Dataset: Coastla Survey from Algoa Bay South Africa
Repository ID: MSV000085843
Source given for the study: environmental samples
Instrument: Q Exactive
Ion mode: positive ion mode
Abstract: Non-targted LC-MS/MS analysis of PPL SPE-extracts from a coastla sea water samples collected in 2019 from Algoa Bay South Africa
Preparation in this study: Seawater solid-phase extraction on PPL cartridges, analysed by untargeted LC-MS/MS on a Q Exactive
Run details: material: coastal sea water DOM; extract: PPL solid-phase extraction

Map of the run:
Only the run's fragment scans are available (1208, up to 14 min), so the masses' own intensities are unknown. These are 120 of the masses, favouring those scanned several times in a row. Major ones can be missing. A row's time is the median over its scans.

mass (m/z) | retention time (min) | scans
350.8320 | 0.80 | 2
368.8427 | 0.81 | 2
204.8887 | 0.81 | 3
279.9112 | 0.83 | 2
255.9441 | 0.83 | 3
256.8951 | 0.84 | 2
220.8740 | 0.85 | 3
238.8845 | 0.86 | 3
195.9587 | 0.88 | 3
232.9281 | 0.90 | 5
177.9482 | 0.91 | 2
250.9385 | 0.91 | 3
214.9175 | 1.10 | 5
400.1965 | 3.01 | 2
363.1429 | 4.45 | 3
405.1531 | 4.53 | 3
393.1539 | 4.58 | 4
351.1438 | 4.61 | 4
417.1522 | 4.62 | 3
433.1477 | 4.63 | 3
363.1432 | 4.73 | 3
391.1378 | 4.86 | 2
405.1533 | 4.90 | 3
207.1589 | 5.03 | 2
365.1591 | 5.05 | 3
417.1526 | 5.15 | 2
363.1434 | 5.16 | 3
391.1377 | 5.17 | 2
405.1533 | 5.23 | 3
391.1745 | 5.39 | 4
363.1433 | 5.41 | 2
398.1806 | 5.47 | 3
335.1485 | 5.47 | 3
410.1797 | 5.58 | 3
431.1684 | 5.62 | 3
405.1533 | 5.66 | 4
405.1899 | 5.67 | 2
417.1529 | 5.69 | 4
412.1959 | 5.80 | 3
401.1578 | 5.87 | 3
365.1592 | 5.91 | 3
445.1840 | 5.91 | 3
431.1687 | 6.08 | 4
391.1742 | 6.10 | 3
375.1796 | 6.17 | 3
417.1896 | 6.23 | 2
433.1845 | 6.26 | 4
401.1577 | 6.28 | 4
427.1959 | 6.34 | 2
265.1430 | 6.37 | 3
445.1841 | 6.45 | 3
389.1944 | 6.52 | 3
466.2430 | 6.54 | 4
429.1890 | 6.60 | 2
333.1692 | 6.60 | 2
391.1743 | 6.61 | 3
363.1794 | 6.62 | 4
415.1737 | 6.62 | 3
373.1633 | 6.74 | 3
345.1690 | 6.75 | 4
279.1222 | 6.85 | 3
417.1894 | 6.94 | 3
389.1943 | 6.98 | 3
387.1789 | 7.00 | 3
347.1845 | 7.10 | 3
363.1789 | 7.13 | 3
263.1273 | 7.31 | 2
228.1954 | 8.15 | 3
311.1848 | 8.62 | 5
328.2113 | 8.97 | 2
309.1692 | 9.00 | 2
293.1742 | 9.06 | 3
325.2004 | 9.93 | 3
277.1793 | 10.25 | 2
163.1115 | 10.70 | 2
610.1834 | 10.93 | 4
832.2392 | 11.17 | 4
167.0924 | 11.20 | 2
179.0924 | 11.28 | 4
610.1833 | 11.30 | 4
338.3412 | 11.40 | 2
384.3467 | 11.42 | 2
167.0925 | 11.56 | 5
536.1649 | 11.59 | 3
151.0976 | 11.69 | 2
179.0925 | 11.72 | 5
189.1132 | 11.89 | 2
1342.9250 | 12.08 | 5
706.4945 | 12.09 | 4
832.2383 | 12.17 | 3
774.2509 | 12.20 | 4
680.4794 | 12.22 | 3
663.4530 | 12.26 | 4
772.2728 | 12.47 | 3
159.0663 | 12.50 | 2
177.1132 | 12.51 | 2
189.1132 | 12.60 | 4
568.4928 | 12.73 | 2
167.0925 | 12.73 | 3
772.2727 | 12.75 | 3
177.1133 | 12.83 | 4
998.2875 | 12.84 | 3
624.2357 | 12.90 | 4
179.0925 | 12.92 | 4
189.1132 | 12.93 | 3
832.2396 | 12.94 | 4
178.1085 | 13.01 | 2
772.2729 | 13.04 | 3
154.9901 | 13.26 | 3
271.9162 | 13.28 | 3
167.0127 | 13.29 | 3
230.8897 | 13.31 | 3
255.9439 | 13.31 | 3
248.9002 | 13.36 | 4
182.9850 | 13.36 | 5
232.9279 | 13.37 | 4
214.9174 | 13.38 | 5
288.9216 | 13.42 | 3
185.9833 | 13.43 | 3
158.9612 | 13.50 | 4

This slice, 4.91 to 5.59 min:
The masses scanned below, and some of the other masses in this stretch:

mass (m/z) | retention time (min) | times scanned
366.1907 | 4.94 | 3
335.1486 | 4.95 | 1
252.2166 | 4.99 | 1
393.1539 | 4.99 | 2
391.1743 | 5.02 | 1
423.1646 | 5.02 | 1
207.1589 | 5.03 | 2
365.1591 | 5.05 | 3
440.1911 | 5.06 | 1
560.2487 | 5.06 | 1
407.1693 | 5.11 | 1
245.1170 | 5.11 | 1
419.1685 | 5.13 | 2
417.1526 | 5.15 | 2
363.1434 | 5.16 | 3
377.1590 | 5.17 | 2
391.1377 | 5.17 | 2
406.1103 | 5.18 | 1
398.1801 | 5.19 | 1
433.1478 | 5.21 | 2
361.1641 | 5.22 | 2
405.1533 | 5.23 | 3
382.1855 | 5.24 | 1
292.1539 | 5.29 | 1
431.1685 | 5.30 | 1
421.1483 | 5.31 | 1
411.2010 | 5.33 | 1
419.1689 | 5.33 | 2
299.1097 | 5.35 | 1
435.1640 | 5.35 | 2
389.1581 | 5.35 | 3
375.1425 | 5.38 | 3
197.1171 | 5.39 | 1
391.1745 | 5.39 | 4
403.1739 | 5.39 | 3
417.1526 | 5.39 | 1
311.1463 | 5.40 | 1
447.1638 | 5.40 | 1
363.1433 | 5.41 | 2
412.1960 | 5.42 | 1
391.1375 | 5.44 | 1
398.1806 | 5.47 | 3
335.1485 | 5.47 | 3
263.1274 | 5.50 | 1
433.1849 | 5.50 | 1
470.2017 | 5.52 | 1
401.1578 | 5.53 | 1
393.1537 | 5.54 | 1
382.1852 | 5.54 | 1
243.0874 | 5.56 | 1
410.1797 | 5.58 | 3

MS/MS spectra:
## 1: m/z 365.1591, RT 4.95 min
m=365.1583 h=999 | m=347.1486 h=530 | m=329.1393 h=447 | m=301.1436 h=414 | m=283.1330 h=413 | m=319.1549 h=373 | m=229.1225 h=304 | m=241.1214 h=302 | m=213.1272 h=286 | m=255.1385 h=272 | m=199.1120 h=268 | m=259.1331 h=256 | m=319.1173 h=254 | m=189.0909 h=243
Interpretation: C19H25O7+; most likely C19H24O7 as [M+H]+. No structure assigned.
Fragment ions:
- 189.0909: C12H13O2+
- 199.1120: C14H15O+
- 213.1272: C15H17O+
- 229.1225: C15H17O2+
- 255.1385: C17H19O2+
- 259.1331: C16H19O3+
- 283.1330: C18H19O3+
- 301.1436: C18H21O4+ (CH2O2 + H2O lost)
- 319.1173: C17H19O6+ (C2H6O lost)
- 319.1549: C18H23O5+ (CH2O2 lost)
- 329.1393: C19H21O5+ (2 H2O lost)
- 347.1486: C19H23O6+ (H2O lost)
- 365.1583: precursor

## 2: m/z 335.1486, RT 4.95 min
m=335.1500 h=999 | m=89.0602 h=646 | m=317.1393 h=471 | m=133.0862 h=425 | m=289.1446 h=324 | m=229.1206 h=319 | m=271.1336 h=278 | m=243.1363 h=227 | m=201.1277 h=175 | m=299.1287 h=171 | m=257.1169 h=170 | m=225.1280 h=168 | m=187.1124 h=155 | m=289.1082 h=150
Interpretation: C18H23O6+; most likely C18H22O6 as [M+H]+. No structure assigned.
Fragment ions:
- 89.0602: C4H9O2+
- 133.0862: C6H13O3+
- 187.1124: C13H15O+
- 201.1277: C14H17O+
- 225.1280: C16H17O+
- 257.1169: C16H17O3+ (C2H6O3 lost)
- 271.1336: C17H19O3+ (CH2O2 + H2O lost)
- 289.1082: C16H17O5+ (C2H6O lost)
- 289.1446: C17H21O4+ (CH2O2 lost)
- 299.1287: C18H19O4+ (2 H2O lost)
- 317.1393: C18H21O5+ (H2O lost)
- 335.1500: precursor

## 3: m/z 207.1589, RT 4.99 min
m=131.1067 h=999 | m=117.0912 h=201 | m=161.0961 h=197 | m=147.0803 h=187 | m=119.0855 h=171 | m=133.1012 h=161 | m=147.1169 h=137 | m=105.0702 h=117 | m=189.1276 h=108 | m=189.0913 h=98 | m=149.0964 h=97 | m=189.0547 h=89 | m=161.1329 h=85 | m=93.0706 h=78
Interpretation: C10H23O4+; most likely C10H22O4 as [M+H]+. No structure assigned. Likely class: Organooxygen compounds.
Fragment ions:
- 93.0706: C7H9+
- 105.0702: C8H9+
- 117.0912: C6H13O2+ (C4H10O2 lost)
- 119.0855: C9H11+
- 131.1067: C7H15O2+ (C3H8O2 lost)

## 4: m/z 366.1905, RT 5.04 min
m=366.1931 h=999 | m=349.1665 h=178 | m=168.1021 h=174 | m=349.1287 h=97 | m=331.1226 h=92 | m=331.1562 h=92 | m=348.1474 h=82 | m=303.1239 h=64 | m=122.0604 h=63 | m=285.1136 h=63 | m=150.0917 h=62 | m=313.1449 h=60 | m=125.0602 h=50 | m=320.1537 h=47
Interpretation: Composition C19H28NO6+; not identified further.
Fragment ions:
- 125.0602: C7H9O2+
- 150.0917: C9H12NO+
- 168.1021: C9H14NO2+
- 285.1136: C17H17O4+
- 303.1239: C17H19O5+
- 313.1449: C19H21O4+ (2 H2O + NH3 lost)
- 331.1562: C19H23O5+ (H2O + NH3 lost)
- 349.1665: C19H25O6+ (NH3 lost)
- 366.1931: precursor

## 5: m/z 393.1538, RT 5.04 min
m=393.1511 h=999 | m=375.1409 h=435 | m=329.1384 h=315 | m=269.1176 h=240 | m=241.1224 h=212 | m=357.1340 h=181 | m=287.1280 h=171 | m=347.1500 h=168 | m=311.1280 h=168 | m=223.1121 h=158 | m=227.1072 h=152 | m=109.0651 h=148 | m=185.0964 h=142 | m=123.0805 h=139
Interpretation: Losses from the precursor: 2 H2O to 357.1340, CH2O2 to 347.1500, CH2O2 + H2O to 329.1384. Low-mass fragments fit 109.0651 C7H9O+.

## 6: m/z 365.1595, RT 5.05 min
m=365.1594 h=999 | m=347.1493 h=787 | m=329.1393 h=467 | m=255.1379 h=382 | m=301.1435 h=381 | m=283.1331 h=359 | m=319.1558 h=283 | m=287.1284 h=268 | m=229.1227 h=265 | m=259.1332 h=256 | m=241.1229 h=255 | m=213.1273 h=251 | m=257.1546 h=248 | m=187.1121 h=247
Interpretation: C19H25O7+; most likely C19H24O7 as [M+H]+. No structure assigned.
Fragment ions:
- 187.1121: C13H15O+
- 213.1273: C15H17O+
- 229.1227: C15H17O2+
- 241.1229: C16H17O2+
- 255.1379: C17H19O2+
- 257.1546: C17H21O2+
- 259.1332: C16H19O3+
- 283.1331: C18H19O3+
- 287.1284: C17H19O4+ (C2H6O3 lost)
- 301.1435: C18H21O4+ (CH2O2 + H2O lost)
- 319.1558: C18H23O5+ (CH2O2 lost)
- 329.1393: C19H21O5+ (2 H2O lost)
- 347.1493: C19H23O6+ (H2O lost)
- 365.1594: precursor

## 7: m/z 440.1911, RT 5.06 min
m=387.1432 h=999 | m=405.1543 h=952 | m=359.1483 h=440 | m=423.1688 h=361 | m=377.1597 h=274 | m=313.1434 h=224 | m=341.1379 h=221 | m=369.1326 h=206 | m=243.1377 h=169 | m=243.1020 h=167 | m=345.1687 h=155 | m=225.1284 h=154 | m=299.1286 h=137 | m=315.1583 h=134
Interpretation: C21H30NO9+; most likely C21H26O9 as [M+NH4]+. No structure assigned.
Fragment ions:
- 225.1284: C16H17O+
- 243.1020: C15H15O3+
- 243.1377: C16H19O2+
- 299.1286: C18H19O4+
- 313.1434: C19H21O4+
- 341.1379: C20H21O5+
- 359.1483: C20H23O6+
- 369.1326: C21H21O6+
- 377.1597: C20H25O7+ (CH5NO2 lost)
- 387.1432: C21H23O7+ (2 H2O + NH3 lost)
- 405.1543: C21H25O8+ (H2O + NH3 lost)

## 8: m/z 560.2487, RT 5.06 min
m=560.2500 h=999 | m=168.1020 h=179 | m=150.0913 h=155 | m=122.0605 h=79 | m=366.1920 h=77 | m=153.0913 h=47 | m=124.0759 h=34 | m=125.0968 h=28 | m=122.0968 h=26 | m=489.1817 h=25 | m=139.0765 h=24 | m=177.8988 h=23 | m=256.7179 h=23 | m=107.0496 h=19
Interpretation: Candidate ion formulas, none certain: C29H38NO10+ 0.72. Assuming C29H38NO10+: fragments: 366.1920 C19H28NO6+, 168.1020 C9H14NO2+, 153.0913 C9H13O2+, 150.0913 C9H12NO+, 139.0765 C8H11O2+, 125.0968 C8H13O+, 107.0496 C7H7O+.

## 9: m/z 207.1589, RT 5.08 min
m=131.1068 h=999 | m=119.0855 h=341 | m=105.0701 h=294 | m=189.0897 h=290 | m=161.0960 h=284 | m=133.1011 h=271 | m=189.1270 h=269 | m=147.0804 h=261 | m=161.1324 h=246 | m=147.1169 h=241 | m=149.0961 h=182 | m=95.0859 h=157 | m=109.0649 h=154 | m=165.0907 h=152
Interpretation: C10H23O4+; most likely C10H22O4 as [M+H]+. No structure assigned. Likely class: Organooxygen compounds.
Fragment ions:
- 95.0859: C7H11+
- 105.0701: C8H9+
- 109.0649: C7H9O+
- 119.0855: C9H11+
- 131.1068: C7H15O2+ (C3H8O2 lost)

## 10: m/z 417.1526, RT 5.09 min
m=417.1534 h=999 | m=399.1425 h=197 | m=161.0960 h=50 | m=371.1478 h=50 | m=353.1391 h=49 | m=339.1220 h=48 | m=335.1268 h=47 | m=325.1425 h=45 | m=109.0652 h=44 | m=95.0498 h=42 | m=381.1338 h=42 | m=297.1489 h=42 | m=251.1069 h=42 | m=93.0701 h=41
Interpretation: Ion formula probably C20H26NaO8+. A better scan would help confirm this.
Fragment ions:
- 93.0701: C7H9+
- 95.0498: C6H7O+
- 109.0652: C7H9O+
- 161.0960: C11H13O+
- 251.1069: C17H15O2+
- 297.1489: C19H21O3+
- 325.1425: C18H22NaO4+ (C2H4O4 lost)
- 371.1478: C19H24NaO6+ (CH2O2 lost)
- 399.1425: C20H24NaO7+ (H2O lost)
- 417.1534: precursor

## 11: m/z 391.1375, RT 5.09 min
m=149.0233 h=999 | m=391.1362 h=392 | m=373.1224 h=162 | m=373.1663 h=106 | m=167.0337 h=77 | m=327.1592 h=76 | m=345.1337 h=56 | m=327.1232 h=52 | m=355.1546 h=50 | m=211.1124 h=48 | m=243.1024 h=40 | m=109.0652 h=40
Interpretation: Candidate ion formulas, none certain: C20H23O8+ 0.80. If right, neutral C20H22O8, [M+H]+. Assuming C20H23O8+: assigned product ions: 345.1337 C19H21O6+, 327.1232 C19H19O5+, 243.1024 C15H15O3+, 211.1124 C15H15O+, 167.0337 C8H7O4+, 149.0233 C8H5O3+, 109.0652 C7H9O+.

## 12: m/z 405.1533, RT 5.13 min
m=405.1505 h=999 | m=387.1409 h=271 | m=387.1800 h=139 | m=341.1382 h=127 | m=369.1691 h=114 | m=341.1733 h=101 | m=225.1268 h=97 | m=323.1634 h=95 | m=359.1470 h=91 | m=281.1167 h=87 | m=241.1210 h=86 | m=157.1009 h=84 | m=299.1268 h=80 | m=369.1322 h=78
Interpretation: Losses from the precursor: CH2O2 + H2O to 341.1382. Low-mass fragments fit 157.1009 C12H13+.

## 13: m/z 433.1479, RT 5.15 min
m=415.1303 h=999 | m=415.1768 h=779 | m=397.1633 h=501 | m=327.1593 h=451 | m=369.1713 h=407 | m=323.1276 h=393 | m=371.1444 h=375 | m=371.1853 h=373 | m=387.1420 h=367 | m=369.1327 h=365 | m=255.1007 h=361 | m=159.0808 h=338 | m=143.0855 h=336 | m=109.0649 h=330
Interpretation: Losses from the precursor: CH2O2 + H2O to 369.1327. Low-mass fragments fit 143.0855 C11H11+, 109.0649 C7H9O+.

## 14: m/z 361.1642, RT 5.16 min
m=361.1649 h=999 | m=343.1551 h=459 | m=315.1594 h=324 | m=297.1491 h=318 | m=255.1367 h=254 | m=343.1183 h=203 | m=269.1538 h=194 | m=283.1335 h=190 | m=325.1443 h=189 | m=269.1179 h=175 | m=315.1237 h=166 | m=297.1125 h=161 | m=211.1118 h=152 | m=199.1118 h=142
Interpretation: Composition C20H25O6+; not identified further.
Fragment ions:
- 199.1118: C14H15O+
- 211.1118: C15H15O+
- 269.1179: C17H17O3+ (C3H8O3 lost)
- 269.1538: C18H21O2+ (C2H4O4 lost)
- 283.1335: C18H19O3+ (C2H6O3 lost)
- 297.1125: C18H17O4+
- 297.1491: C19H21O3+ (CH2O2 + H2O lost)
- 315.1237: C18H19O5+ (C2H6O lost)
- 315.1594: C19H23O4+ (CH2O2 lost)
- 325.1443: C20H21O4+ (2 H2O lost)
- 343.1551: C20H23O5+ (H2O lost)
- 361.1649: precursor

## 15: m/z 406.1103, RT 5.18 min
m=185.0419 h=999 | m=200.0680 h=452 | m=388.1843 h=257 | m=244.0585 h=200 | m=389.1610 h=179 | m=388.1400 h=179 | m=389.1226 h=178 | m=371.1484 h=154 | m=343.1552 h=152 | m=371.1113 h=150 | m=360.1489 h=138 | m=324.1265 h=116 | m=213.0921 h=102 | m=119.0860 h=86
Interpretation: Losses from the precursor: C6H10O5 to 244.0585. Low-mass fragments fit 119.0860 C9H11+.

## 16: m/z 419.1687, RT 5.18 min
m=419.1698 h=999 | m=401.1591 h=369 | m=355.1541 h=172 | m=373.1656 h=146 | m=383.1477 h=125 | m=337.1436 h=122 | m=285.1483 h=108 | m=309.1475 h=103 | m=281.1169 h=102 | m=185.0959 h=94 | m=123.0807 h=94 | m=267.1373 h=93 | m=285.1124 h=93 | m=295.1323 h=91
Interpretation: C22H27O8+; most likely C22H26O8 as [M+H]+. No structure assigned.
Fragment ions:
- 123.0807: C8H11O+
- 185.0959: C13H13O+
- 281.1169: C18H17O3+
- 285.1124: C17H17O4+
- 285.1483: C18H21O3+
- 295.1323: C19H19O3+
- 337.1436: C21H21O4+
- 355.1541: C21H23O5+ (CH2O2 + H2O lost)
- 373.1656: C21H25O6+ (CH2O2 lost)
- 401.1591: C22H25O7+ (H2O lost)
- 419.1698: precursor

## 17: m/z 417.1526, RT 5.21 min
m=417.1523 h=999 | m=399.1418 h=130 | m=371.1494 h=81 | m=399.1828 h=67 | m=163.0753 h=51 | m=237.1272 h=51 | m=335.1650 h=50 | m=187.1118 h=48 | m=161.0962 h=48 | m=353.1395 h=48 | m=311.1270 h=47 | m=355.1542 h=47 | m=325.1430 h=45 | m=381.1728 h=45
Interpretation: Losses from the precursor: CH2O2 to 371.1494, CH2O2 + H2O to 353.1395.

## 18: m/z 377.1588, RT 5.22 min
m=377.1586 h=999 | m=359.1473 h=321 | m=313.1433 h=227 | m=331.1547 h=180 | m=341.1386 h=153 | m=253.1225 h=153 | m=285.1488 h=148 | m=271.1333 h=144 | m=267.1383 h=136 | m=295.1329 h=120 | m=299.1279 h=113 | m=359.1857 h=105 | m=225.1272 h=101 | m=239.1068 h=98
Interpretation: Composition C20H25O7+; not identified further.
Fragment ions:
- 225.1272: C16H17O+
- 239.1068: C16H15O2+
- 253.1225: C17H17O2+
- 267.1383: C18H19O2+
- 271.1333: C17H19O3+
- 285.1488: C18H21O3+ (C2H4O4 lost)
- 295.1329: C19H19O3+
- 299.1279: C18H19O4+ (C2H6O3 lost)
- 313.1433: C19H21O4+ (CH2O2 + H2O lost)
- 331.1547: C19H23O5+ (CH2O2 lost)
- 341.1386: C20H21O5+ (2 H2O lost)
- 377.1586: precursor

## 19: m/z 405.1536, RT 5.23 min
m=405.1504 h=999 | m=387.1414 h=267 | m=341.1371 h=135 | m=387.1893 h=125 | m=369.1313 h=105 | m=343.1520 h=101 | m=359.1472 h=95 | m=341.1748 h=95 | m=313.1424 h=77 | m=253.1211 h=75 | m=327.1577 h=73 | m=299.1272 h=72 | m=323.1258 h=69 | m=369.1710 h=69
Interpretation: No confident match or formula.

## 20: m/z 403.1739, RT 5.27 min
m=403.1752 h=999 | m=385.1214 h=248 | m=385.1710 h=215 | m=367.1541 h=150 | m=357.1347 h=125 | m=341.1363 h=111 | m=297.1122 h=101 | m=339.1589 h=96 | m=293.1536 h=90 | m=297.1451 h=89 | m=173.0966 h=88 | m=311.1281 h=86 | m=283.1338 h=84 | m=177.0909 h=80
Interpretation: Composition C22H27O7+; not identified further.
Fragment ions:
- 173.0966: C12H13O+
- 177.0909: C11H13O2+
- 283.1338: C18H19O3+
- 293.1536: C20H21O2+
- 297.1122: C18H17O4+
- 311.1281: C19H19O4+ (C3H8O3 lost)
- 339.1589: C21H23O4+ (CH2O2 + H2O lost)
- 357.1347: C20H21O6+ (C2H6O lost)
- 367.1541: C22H23O5+ (2 H2O lost)
- 403.1752: precursor

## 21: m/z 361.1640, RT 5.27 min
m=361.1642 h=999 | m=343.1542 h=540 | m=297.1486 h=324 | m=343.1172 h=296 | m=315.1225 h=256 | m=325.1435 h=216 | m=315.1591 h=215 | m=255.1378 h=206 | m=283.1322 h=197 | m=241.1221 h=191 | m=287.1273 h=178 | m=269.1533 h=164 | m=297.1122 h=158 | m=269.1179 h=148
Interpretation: C20H25O6+; most likely C20H24O6 as [M+H]+. No structure assigned.
Fragment ions:
- 241.1221: C16H17O2+
- 255.1378: C17H19O2+
- 269.1179: C17H17O3+ (C3H8O3 lost)
- 269.1533: C18H21O2+ (C2H4O4 lost)
- 287.1273: C17H19O4+ (C3H6O2 lost)
- 297.1122: C18H17O4+
- 297.1486: C19H21O3+ (CH2O2 + H2O lost)
- 315.1225: C18H19O5+ (C2H6O lost)
- 315.1591: C19H23O4+ (CH2O2 lost)
- 325.1435: C20H21O4+ (2 H2O lost)
- 343.1542: C20H23O5+ (H2O lost)
- 361.1642: precursor

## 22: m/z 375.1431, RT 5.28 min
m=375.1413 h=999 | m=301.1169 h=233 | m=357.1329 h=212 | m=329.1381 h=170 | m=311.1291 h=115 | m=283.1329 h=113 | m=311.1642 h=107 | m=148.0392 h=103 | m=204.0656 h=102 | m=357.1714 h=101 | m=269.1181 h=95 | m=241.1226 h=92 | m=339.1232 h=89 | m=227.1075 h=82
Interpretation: Losses from the precursor: H2O to 357.1329, 2 H2O to 339.1232, CH2O2 to 329.1381, CH2O2 + H2O to 311.1291.

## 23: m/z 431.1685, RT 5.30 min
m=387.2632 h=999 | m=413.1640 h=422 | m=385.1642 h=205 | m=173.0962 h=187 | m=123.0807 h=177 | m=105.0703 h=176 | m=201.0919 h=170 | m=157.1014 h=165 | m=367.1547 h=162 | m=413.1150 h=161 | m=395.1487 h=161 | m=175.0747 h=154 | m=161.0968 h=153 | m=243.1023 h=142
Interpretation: Losses from the precursor: 2 H2O to 395.1487, CH2O2 to 385.1642, CH2O2 + H2O to 367.1547. Low-mass fragments fit 157.1014 C12H13+, 123.0807 C8H11O+, 105.0703 C8H9+.

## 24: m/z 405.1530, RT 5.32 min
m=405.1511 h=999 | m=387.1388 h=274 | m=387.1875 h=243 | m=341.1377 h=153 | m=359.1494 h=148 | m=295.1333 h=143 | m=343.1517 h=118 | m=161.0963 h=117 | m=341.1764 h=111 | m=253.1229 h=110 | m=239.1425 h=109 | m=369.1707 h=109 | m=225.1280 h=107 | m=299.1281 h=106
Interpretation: Losses from the precursor: CH2O2 to 359.1494, CH2O2 + H2O to 341.1377.

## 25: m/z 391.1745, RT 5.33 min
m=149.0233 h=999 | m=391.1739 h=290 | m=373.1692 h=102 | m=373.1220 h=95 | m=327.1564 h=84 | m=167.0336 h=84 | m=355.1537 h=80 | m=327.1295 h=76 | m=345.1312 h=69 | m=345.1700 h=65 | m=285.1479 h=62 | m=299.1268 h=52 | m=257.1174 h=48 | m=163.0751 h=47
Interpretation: C21H27O7+; most likely C21H26O7 as [M+H]+. No structure assigned.
Fragment ions:
- 149.0233: C8H5O3+
- 163.0751: C10H11O2+
- 167.0336: C8H7O4+
- 257.1174: C16H17O3+
- 285.1479: C18H21O3+
- 345.1700: C20H25O5+ (CH2O2 lost)
- 355.1537: C21H23O5+ (2 H2O lost)
- 391.1739: precursor
Structure candidates for C21H26O7 [M+H]+, most likely first:
- 24% Salvinorin B, COC(=O)C1CC(O)C(=O)C2C1(C)CCC1C(=O)OC(c3ccoc3)CC12C
- 10% C=C1CC23CC1(O)CCC2C12C=COC(O1)C(C)(C(=O)OC)C2C3C(=O)OC
- 6% CCOC(=O)C1CC(O)CC2C1C1CC3(OC(c4ccoc4)CC23C)C(=O)O1
- 60% none of these

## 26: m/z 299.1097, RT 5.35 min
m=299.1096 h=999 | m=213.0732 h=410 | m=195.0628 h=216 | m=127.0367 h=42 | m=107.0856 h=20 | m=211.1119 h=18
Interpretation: Tentatively 3R-[3R-(3R-Hydroxybutyryloxy)-butyryloxy)buteric acid, CC(O)CC(=O)OC(C)CC(=O)OC(C)CC(=O)O (C12H20O7, [M+Na]+).
Fragment ions:
- 107.0856: C8H11+
- 127.0367: C4H8NaO3+
- 195.0628: C8H12NaO4+
- 213.0732: C8H14NaO5+ (C4H6O2 lost)
- 299.1096: precursor
Structure candidates for C12H20O7 [M+Na]+, most likely first:
- 68% 3R-[3R-(3R-Hydroxybutyryloxy)-butyryloxy)buteric acid, CC(O)CC(=O)OC(C)CC(=O)OC(C)CC(=O)O
- 32% none of these

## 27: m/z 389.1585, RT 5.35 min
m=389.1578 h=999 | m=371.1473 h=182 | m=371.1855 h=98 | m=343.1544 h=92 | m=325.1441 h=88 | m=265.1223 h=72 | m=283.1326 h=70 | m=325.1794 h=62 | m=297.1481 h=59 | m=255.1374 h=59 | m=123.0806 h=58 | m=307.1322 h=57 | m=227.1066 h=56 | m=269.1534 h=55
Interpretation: Losses from the precursor: CH2O2 to 343.1544, CH2O2 + H2O to 325.1441, C6H10O5 to 227.1066. Low-mass fragments fit 123.0806 C8H11O+.

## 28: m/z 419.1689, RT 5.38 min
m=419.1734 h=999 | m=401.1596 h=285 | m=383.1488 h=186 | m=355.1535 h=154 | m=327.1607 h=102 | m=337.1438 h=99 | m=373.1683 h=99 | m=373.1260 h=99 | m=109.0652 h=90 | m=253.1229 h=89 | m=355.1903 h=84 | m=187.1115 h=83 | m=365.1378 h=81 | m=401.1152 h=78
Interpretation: Composition C22H27O8+; not identified further.
Fragment ions:
- 109.0652: C7H9O+
- 187.1115: C13H15O+
- 253.1229: C17H17O2+
- 327.1607: C20H23O4+ (C2H4O4 lost)
- 337.1438: C21H21O4+
- 355.1535: C21H23O5+ (CH2O2 + H2O lost)
- 365.1378: C22H21O5+ (3 H2O lost)
- 383.1488: C22H23O6+ (2 H2O lost)
- 401.1596: C22H25O7+ (H2O lost)
- 419.1734: precursor

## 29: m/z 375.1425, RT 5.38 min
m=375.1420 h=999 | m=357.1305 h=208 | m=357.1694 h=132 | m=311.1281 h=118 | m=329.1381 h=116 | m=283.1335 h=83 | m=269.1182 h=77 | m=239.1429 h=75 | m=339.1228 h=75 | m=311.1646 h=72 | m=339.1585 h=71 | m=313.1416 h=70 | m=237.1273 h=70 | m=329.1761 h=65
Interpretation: Losses from the precursor: 2 H2O to 339.1228, CH2O2 to 329.1381, CH2O2 + H2O to 311.1281.

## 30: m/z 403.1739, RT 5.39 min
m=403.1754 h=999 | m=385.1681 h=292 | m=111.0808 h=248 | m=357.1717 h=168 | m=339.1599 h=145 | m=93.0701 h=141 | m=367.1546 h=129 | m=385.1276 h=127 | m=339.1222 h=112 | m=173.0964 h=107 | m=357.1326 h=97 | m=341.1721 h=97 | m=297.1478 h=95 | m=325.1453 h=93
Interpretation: Composition C22H27O7+; not identified further.
Fragment ions:
- 93.0701: C7H9+
- 111.0808: C7H11O+
- 173.0964: C12H13O+
- 325.1453: C20H21O4+ (C2H6O3 lost)
- 339.1222: C20H19O5+
- 339.1599: C21H23O4+ (CH2O2 + H2O lost)
- 357.1326: C20H21O6+ (C2H6O lost)
- 357.1717: C21H25O5+ (CH2O2 lost)
- 367.1546: C22H23O5+ (2 H2O lost)
- 403.1754: precursor

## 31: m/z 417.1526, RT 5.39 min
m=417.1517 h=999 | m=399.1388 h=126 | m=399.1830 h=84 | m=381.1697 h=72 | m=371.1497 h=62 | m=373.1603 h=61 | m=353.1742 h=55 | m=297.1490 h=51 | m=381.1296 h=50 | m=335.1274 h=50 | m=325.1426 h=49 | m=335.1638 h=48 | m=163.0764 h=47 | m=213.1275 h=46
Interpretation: Ion formula probably C20H26NaO8+. A better scan would help confirm this.
Fragment ions:
- 163.0764: C10H11O2+
- 213.1275: C15H17O+
- 297.1490: C19H21O3+
- 325.1426: C18H22NaO4+ (C2H4O4 lost)
- 417.1517: precursor

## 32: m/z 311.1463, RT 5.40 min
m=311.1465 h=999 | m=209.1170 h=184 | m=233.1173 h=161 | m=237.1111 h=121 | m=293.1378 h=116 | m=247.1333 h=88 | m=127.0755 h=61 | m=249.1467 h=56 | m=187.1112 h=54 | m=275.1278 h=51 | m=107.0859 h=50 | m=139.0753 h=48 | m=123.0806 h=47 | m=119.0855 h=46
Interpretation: Losses from the precursor: H2O to 293.1378. Low-mass fragments fit 127.0755 C7H11O2+, 123.0806 C8H11O+, 119.0855 C9H11+, 107.0859 C8H11+. Candidate ion formulas, none certain: C14H24NaO6+ 0.26.

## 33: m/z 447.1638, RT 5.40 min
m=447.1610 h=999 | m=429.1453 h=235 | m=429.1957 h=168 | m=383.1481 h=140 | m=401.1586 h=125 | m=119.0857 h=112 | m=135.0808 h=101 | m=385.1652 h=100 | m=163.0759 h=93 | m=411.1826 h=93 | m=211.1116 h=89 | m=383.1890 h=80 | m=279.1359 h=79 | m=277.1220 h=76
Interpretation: Losses from the precursor: CH2O2 to 401.1586, CH2O2 + H2O to 383.1481. Low-mass fragments fit 135.0808 C9H11O+, 119.0857 C9H11+.

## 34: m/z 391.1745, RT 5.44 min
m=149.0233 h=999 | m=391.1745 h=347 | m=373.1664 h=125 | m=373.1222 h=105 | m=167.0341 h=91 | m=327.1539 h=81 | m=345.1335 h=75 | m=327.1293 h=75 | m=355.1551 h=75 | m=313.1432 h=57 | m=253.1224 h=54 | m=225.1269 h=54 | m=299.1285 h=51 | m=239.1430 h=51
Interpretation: C21H27O7+; most likely C21H26O7 as [M+H]+. No structure assigned.
Fragment ions:
- 149.0233: C8H5O3+
- 167.0341: C8H7O4+
- 239.1430: C17H19O+
- 253.1224: C17H17O2+
- 299.1285: C18H19O4+ (C3H8O3 lost)
- 313.1432: C19H21O4+ (C2H6O3 lost)
- 345.1335: C19H21O6+ (C2H6O lost)
- 355.1551: C21H23O5+ (2 H2O lost)
- 373.1664: C21H25O6+ (H2O lost)
- 391.1745: precursor
Structure candidates for C21H26O7 [M+H]+, most likely first:
- 24% Salvinorin B, COC(=O)C1CC(O)C(=O)C2C1(C)CCC1C(=O)OC(c3ccoc3)CC12C
- 10% C=C1CC23CC1(O)CCC2C12C=COC(O1)C(C)(C(=O)OC)C2C3C(=O)OC
- 6% CCOC(=O)C1CC(O)CC2C1C1CC3(OC(c4ccoc4)CC23C)C(=O)O1
- 60% none of these

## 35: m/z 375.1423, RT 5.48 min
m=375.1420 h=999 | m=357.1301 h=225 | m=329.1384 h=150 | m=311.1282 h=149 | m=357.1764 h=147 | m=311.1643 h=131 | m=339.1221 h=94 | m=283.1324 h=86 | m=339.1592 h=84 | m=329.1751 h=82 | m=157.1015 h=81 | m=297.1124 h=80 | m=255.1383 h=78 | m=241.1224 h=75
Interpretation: Losses from the precursor: 2 H2O to 339.1221, CH2O2 to 329.1384, CH2O2 + H2O to 311.1282. Low-mass fragments fit 157.1015 C12H13+.

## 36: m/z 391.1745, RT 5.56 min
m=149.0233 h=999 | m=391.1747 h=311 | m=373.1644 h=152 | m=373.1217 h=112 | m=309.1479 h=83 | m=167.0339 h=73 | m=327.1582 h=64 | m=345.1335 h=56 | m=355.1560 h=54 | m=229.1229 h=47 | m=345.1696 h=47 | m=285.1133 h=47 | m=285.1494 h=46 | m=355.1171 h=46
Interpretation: Composition C21H27O7+; not identified further.
Fragment ions:
- 149.0233: C8H5O3+
- 167.0339: C8H7O4+
- 229.1229: C15H17O2+
- 285.1133: C17H17O4+
- 285.1494: C18H21O3+
- 309.1479: C20H21O3+
- 345.1335: C19H21O6+ (C2H6O lost)
- 345.1696: C20H25O5+ (CH2O2 lost)
- 355.1560: C21H23O5+ (2 H2O lost)
- 373.1644: C21H25O6+ (H2O lost)
- 391.1747: precursor

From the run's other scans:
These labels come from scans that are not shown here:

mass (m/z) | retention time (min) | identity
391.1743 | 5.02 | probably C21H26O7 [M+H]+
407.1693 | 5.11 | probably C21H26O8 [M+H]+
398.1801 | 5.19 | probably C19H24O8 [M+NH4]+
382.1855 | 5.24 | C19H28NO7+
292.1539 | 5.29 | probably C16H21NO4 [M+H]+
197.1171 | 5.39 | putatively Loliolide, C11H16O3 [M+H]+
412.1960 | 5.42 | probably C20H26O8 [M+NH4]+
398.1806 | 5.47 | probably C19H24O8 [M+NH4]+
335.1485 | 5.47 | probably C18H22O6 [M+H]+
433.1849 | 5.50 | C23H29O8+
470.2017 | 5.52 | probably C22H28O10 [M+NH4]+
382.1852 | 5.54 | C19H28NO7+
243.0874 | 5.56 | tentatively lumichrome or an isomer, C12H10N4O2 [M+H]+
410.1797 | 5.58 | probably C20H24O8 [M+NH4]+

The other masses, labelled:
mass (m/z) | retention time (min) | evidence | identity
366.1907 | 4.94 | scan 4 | C19H28NO6+
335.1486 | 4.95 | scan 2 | probably C18H22O6 [M+H]+
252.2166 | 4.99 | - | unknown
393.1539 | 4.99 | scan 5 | unknown
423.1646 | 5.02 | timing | probably [M+H]+ of the molecule that gives 440.1911 (C21H26O9)
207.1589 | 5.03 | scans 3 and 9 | probably C10H22O4 [M+H]+
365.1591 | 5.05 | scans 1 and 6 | probably C19H24O7 [M+H]+
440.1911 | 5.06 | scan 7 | probably C21H26O9 [M+NH4]+
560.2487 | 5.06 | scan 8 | unknown
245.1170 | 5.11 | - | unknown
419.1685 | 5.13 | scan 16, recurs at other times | probably C22H26O8 [M+H]+ (perhaps background, or a peak's tail)
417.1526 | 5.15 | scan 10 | tentatively C20H26NaO8+
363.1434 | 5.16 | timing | probably [M+H-H2O]+ of the molecule that gives 398.1801 (C19H24O8)
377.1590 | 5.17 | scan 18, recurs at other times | C20H25O7+ (perhaps background, or a peak's tail)
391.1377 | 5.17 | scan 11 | unknown
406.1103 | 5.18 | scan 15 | unknown
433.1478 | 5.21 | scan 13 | unknown
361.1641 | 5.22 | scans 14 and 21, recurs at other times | probably C20H24O6 [M+H]+ (perhaps background, or a peak's tail)
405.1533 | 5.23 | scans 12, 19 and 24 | unknown
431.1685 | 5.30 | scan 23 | unknown
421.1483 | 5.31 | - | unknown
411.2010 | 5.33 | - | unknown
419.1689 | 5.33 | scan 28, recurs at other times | C22H27O8+ (perhaps background, or a peak's tail)
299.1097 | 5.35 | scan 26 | tentatively 3R-[3R-(3R-Hydroxybutyryloxy)-butyryloxy)buteric acid, C12H20O7 [M+Na]+
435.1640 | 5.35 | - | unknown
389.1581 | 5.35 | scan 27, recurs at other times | unknown (perhaps background, or a peak's tail)
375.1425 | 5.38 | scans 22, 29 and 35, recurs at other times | unknown (perhaps background, or a peak's tail)
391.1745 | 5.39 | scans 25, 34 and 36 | probably C21H26O7 [M+H]+
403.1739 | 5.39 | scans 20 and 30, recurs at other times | C22H27O7+ (perhaps background, or a peak's tail)
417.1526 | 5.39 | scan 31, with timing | probably [M+Na]+ of the molecule that gives 412.1960 (C20H26O8)
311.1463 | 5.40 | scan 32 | unknown
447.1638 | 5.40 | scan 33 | unknown
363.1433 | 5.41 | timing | probably [M+H-H2O]+ of the molecule that gives 398.1806 (C19H24O8)
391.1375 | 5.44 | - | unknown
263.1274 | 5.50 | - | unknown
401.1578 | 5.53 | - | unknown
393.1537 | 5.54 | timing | probably [M+H]+ of the molecule that gives 410.1797 (C20H24O8)

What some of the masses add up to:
- At 5.06 min, 2 masses probably come from one molecule, C21H26O9: 440.1911 [M+NH4]+ and 423.1646 [M+H]+.
- At 5.19 min, 2 masses probably come from one molecule, C19H24O8: 398.1801 [M+NH4]+ and 363.1434 [M+H-H2O]+.
- At 5.42 min, 2 masses probably come from one molecule, C20H26O8: 412.1960 [M+NH4]+ and 417.1526 [M+Na]+.
- At 5.47 min, 2 masses probably come from one molecule, C19H24O8: 398.1806 [M+NH4]+ and 363.1433 [M+H-H2O]+.
- At 5.58 min, 2 masses probably come from one molecule, C20H24O8: 410.1797 [M+NH4]+ and 393.1537 [M+H]+.